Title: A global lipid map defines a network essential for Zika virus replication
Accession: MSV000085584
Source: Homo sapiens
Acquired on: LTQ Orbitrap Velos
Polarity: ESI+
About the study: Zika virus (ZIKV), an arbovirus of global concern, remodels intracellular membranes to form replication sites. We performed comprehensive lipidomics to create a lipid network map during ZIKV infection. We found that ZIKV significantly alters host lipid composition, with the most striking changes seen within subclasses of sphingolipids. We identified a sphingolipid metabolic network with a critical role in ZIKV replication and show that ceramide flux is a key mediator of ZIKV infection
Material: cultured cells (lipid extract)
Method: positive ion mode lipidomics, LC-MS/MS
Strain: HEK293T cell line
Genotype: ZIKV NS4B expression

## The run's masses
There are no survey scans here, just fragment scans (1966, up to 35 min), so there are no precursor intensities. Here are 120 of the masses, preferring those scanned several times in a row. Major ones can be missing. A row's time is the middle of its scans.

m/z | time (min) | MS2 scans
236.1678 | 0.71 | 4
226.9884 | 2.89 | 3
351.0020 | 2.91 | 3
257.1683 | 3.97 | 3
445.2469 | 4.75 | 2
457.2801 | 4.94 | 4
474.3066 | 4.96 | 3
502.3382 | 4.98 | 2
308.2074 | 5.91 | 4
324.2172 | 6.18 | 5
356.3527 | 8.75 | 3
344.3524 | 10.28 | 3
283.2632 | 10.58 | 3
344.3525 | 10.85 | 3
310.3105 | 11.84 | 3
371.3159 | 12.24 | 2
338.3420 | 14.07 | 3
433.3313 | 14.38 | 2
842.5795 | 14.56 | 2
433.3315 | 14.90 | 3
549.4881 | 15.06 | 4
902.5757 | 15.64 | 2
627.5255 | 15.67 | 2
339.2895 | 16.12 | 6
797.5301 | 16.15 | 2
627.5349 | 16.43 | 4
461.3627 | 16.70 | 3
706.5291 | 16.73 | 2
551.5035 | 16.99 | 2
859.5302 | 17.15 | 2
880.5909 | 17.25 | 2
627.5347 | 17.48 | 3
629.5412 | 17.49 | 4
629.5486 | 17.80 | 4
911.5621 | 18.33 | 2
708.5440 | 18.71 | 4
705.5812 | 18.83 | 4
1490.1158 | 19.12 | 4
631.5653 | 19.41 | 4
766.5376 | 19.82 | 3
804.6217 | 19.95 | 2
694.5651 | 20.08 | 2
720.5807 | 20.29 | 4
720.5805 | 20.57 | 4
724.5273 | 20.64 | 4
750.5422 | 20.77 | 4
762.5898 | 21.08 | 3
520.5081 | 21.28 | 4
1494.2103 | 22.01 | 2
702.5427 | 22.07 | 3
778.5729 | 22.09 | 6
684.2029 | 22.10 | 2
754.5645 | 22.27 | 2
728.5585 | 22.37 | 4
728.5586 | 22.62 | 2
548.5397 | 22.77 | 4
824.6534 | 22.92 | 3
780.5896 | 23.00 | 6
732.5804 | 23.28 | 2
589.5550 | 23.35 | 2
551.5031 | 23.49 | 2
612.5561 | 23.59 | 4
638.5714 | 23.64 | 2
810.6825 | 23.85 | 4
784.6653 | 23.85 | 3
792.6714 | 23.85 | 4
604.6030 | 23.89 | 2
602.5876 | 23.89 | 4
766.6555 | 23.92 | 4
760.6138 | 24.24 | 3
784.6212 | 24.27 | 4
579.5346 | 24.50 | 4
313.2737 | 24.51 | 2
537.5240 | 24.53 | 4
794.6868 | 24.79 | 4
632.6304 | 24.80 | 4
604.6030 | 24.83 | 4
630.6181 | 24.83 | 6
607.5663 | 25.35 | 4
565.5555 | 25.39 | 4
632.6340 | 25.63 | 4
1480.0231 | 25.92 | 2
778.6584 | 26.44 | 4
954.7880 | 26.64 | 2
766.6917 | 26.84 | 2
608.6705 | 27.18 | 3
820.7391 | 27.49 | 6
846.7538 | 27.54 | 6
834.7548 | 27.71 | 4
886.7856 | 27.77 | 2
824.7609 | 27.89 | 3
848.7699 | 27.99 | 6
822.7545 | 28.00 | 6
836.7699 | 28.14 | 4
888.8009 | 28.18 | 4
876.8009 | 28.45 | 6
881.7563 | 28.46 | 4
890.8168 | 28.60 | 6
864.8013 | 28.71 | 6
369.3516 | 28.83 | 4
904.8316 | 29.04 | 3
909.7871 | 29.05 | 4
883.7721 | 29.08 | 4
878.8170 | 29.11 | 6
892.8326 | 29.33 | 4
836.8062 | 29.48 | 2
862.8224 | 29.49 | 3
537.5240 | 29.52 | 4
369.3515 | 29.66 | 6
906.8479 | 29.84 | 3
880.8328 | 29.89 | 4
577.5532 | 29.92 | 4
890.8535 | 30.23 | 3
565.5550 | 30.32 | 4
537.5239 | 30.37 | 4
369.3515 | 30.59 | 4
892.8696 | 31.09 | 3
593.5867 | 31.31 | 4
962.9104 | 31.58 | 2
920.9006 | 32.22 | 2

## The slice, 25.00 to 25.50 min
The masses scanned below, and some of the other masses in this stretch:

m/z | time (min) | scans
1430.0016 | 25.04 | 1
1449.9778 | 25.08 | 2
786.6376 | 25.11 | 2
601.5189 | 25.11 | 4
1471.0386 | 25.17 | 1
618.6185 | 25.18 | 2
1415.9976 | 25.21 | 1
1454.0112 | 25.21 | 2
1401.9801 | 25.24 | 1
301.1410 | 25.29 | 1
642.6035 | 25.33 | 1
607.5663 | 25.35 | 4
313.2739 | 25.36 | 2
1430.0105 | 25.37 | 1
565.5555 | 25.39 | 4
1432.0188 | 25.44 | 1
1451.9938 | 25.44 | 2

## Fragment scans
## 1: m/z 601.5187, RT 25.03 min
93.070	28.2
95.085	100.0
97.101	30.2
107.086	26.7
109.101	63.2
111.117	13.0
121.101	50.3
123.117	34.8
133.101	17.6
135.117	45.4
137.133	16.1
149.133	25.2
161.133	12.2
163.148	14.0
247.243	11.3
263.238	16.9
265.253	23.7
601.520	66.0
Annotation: Ion formula probably C39H69O4+.
Annotated peaks: 93.070 C7H9+; 95.085 C7H11+; 97.101 C7H13+; 107.086 C8H11+; 109.101 C8H13+; 111.117 C8H15+; 121.101 C9H13+; 123.117 C9H15+; 133.101 C10H13+; 135.117 C10H15+; 137.133 C10H17+; 149.133 C11H17+; 161.133 C12H17+; 163.148 C12H19+; 247.243 C18H31+; 263.238 C18H31O+; 265.253 C18H33O+; 601.520 C39H69O4+ precursor

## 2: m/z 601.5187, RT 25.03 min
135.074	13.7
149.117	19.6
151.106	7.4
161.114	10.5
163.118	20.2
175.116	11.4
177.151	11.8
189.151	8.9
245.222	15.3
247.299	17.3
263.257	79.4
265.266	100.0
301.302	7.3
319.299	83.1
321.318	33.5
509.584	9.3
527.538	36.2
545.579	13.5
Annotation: Ion formula probably C39H69O4+. Some main peaks are unassigned, so the spectrum may be mixed.

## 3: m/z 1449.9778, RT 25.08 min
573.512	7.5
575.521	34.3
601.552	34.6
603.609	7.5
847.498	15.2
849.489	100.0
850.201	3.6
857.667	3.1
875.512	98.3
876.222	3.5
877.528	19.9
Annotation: Ion formula probably C79H144NaO17P2+. Another ion of the same compound would help confirm this. Some main peaks are unassigned, so the spectrum may be mixed.

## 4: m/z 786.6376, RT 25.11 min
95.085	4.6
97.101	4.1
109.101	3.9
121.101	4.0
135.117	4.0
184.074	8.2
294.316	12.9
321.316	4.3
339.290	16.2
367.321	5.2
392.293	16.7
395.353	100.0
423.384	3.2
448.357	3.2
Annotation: A weak lead: PE O-40:2, C45H88NO7P, [M+H]+.
Annotated peaks: 95.085 C7H11+; 97.101 C7H13+; 121.101 C9H13+; 135.117 C10H15+; 184.074 C5H15NO4P+; 294.316 C20H40N+; 321.316 C22H41O+; 339.290 C21H39O3+; 367.321 C23H43O3+; 392.293 C20H43NO4P+; 395.353 C25H47O3+

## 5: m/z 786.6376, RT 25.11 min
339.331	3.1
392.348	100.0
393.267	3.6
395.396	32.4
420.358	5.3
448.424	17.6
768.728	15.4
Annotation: Ion formula probably C45H89NO7P+. A better scan would help confirm this.

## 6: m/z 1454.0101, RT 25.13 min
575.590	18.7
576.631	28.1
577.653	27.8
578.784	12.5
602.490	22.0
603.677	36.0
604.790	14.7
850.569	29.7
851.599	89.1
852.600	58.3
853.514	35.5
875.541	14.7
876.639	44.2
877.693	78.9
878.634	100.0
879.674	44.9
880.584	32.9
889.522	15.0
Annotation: Ion formula probably C81H147O17P2+. Another ion of the same compound would help confirm this. Some main peaks are unassigned, so the spectrum may be mixed.

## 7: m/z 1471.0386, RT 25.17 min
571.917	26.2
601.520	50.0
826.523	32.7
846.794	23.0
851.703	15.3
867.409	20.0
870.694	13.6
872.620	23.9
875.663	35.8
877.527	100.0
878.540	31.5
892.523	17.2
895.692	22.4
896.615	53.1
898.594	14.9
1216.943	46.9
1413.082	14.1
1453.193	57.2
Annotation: Ion formula probably C81H150NO17P2+. Some main peaks are unassigned, so the spectrum may be mixed.

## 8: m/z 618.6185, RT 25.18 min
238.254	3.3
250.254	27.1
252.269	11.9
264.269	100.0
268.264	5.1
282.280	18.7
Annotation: The fragments point to ceramide: Cer 18:1;O2/23:0, C41H81NO3, [M+H-H2O]+.
Annotated peaks: 250.254 C17H32N+; 252.269 C17H34N+; 264.269 C18H34N+; 268.264 C17H34NO+; 282.280 C18H36NO+

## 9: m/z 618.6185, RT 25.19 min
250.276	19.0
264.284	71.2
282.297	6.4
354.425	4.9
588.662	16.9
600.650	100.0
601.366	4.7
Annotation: The ion is C41H80NO2+. A better scan would help confirm this. Some main peaks are unassigned, so the spectrum may be mixed.

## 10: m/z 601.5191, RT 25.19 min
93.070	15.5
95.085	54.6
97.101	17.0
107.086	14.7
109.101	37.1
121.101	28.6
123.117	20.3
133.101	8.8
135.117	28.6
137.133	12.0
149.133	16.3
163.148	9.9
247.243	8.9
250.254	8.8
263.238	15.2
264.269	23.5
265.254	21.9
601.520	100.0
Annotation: Likely formula C39H70O5 ([M+H-H2O]+, ion C39H69O4+).
Annotated peaks: 93.070 C7H9+; 95.085 C7H11+; 97.101 C7H13+; 107.086 C8H11+; 109.101 C8H13+; 121.101 C9H13+; 123.117 C9H15+; 133.101 C10H13+; 135.117 C10H15+; 137.133 C10H17+; 149.133 C11H17+; 163.148 C12H19+; 247.243 C18H31+; 263.238 C18H31O+; 601.520 C39H69O4+ precursor

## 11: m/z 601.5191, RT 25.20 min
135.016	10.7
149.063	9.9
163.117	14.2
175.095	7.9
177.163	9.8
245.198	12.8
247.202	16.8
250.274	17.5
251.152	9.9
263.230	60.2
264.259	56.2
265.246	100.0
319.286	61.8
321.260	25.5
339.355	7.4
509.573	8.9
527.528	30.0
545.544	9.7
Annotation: Ion formula probably C39H69O4+. A better scan would help confirm this. Some main peaks are unassigned, so the spectrum may be mixed.

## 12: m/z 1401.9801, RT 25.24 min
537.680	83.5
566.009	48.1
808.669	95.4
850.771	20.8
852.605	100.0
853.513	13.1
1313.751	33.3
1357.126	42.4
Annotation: Ion formula probably C77H143O17P2+. Another ion of the same compound would help confirm this.

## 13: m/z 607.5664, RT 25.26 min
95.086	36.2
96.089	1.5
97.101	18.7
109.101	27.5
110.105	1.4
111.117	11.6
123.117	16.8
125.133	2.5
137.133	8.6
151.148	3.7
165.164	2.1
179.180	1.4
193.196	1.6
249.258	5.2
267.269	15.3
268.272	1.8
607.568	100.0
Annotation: The ion is C39H75O4+.
Annotated peaks: 95.086 C7H11+; 97.101 C7H13+; 109.101 C8H13+; 111.117 C8H15+; 123.117 C9H15+; 125.133 C9H17+; 137.133 C10H17+; 151.148 C11H19+; 165.164 C12H21+; 193.196 C14H25+; 249.258 C18H33+; 267.269 C18H35O+; 607.568 C39H75O4+ precursor

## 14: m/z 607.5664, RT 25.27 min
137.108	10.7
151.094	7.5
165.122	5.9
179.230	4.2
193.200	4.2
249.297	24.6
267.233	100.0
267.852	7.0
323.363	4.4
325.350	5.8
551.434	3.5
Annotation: The ion is C39H75O4+. Class: Glycerolipids. A better scan would help confirm this.
Annotated peaks: 267.233 C17H31O2+

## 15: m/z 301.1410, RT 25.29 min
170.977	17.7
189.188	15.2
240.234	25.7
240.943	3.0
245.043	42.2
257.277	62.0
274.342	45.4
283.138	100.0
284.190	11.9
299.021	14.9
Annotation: Ion formula probably C16H22NaO4+. A better scan would help confirm this. Some main peaks are unassigned, so the spectrum may be mixed.

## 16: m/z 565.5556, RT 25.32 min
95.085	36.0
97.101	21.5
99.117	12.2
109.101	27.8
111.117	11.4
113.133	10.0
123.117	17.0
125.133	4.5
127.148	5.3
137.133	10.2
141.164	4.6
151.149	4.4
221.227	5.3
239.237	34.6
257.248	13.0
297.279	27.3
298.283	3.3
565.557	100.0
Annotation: Candidate ion formulas, none certain: C37H73O3+ 0.89. If right, neutral C37H72O3, [M+H]+. If C37H73O3+: assigned ions: 297.279 C19H37O2+, 257.248 C16H33O2+, 239.237 C16H31O+, 221.227 C16H29+, 151.149 C11H19+, 141.164 C10H21+, 137.133 C10H17+, 127.148 C9H19+, 125.133 C9H17+, 123.117 C9H15+, 113.133 C8H17+, 111.117 C8H15+, 109.101 C8H13+, 99.117 C7H15+, 97.101 C7H13+, 95.085 C7H11+. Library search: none.

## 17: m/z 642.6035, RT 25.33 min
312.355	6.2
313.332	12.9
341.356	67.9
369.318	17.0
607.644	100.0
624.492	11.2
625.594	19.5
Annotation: The ion is C39H80NO5+. A better scan would help confirm this. Some main peaks are unassigned, so the spectrum may be mixed.

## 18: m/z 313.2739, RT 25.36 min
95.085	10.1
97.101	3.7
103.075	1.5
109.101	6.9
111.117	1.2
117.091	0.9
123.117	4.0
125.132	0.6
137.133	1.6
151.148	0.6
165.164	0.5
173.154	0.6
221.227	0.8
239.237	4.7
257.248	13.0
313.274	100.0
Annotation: The ion is C19H37O3+. Class: Glycerolipids.
Annotated peaks: 95.085 C7H11+; 97.101 C7H13+; 103.075 C5H11O2+; 109.101 C8H13+; 111.117 C8H15+; 117.091 C6H13O2+; 123.117 C9H15+; 125.132 C9H17+; 137.133 C10H17+; 151.148 C11H19+; 173.154 C10H21O2+; 221.227 C16H29+; 239.237 C16H31O+; 257.248 C16H33O2+; 313.274 C19H37O3+ precursor

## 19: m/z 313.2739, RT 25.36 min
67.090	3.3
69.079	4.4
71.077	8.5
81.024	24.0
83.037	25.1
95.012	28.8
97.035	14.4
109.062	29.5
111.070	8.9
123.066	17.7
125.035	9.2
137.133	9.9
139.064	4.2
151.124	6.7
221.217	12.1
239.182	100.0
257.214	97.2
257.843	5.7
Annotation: The ion is C19H37O3+. A better scan would help confirm this. Some main peaks are unassigned, so the spectrum may be mixed.

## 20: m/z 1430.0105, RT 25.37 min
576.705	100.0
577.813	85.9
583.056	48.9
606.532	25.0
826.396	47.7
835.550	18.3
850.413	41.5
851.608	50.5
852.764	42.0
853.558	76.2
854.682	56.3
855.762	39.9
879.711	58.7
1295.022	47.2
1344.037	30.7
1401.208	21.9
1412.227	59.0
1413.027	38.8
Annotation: Ion formula probably C79H147O17P2+. Another ion of the same compound would help confirm this. Some main peaks are unassigned, so the spectrum may be mixed.

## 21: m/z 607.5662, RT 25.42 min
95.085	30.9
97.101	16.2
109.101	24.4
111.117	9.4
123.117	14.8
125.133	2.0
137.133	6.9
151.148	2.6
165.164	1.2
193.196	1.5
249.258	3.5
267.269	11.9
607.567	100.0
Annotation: The ion is C39H75O4+. Class: Glycerolipids.
Annotated peaks: 95.085 C7H11+; 97.101 C7H13+; 109.101 C8H13+; 111.117 C8H15+; 123.117 C9H15+; 125.133 C9H17+; 137.133 C10H17+; 151.148 C11H19+; 193.196 C14H25+; 249.258 C18H33+; 267.269 C18H35O+; 607.567 C39H75O4+ precursor

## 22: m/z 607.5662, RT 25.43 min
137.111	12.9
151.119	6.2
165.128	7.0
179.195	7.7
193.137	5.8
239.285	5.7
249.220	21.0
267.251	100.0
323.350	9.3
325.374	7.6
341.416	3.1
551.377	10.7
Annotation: The ion is C39H75O4+. A better scan would help confirm this.

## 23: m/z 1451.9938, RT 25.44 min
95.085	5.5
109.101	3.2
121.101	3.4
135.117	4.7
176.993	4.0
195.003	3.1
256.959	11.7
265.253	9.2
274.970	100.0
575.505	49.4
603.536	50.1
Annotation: Likely formula C79H146O17P2 ([M+Na]+, ion C79H146NaO17P2+). Class: Glycerophospholipids.
Annotated peaks: 95.085 C7H11+; 135.117 C10H15+; 176.993 C3H7NaO5P+; 256.959 C3H8NaO8P2+; 265.253 C18H33O+; 274.970 C3H10NaO9P2+

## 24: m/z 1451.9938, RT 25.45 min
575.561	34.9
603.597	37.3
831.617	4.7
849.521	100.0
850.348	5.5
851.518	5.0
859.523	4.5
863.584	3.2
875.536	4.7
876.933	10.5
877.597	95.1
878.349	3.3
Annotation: Ion formula probably C79H146NaO17P2+. A better scan would help confirm this. Some main peaks are unassigned, so the spectrum may be mixed.

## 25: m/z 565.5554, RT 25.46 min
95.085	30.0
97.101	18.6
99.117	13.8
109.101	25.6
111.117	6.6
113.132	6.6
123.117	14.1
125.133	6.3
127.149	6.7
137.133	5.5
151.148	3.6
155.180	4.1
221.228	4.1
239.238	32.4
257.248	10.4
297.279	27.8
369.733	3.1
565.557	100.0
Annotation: Candidate ion formulas, none certain: C37H73O3+ 0.87. If right, neutral C37H72O3, [M+H]+. If C37H73O3+: peaks explained: 297.279 C19H37O2+, 257.248 C16H33O2+, 239.238 C16H31O+, 155.180 C11H23+, 151.148 C11H19+, 137.133 C10H17+, 127.149 C9H19+, 125.133 C9H17+, 123.117 C9H15+, 113.132 C8H17+, 111.117 C8H15+, 109.101 C8H13+, 99.117 C7H15+, 97.101 C7H13+, 95.085 C7H11+. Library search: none.

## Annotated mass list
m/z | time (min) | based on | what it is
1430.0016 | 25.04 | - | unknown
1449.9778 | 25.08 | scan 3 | tentatively C79H144NaO17P2+ (the spectrum may be mixed)
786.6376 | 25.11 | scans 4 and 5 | tentatively PE O-40:2, C45H88NO7P [M+H]+
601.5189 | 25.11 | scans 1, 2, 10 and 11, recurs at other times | probably C39H70O5 [M+H-H2O]+ (perhaps background, or a peak's tail)
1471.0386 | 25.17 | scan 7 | tentatively C81H150NO17P2+ (the spectrum may be mixed)
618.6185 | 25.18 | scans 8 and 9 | Cer 18:1;O2/23:0, C41H81NO3 [M+H-H2O]+
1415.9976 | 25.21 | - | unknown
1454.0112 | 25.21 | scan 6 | tentatively C81H147O17P2+ (the spectrum may be mixed)
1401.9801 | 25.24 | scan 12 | tentatively C77H143O17P2+
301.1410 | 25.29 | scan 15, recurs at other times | tentatively C16H22NaO4+ (the spectrum may be mixed) (perhaps background, or a peak's tail)
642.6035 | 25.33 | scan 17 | probably C39H80NO5+ (the spectrum may be mixed)
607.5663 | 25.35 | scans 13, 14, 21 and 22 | C39H75O4+
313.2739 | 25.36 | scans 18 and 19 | C19H37O3+
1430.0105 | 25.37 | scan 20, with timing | probably [M+H]+ of the molecule that gives 1451.9938 (C79H146O17P2)
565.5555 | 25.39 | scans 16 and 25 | unknown
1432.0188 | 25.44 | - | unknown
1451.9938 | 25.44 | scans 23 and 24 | probably C79H146O17P2 [M+Na]+

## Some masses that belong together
- At 25.44 min, 2 masses probably come from one molecule, C79H146O17P2: 1451.9938 [M+Na]+ and 1430.0105 [M+H]+.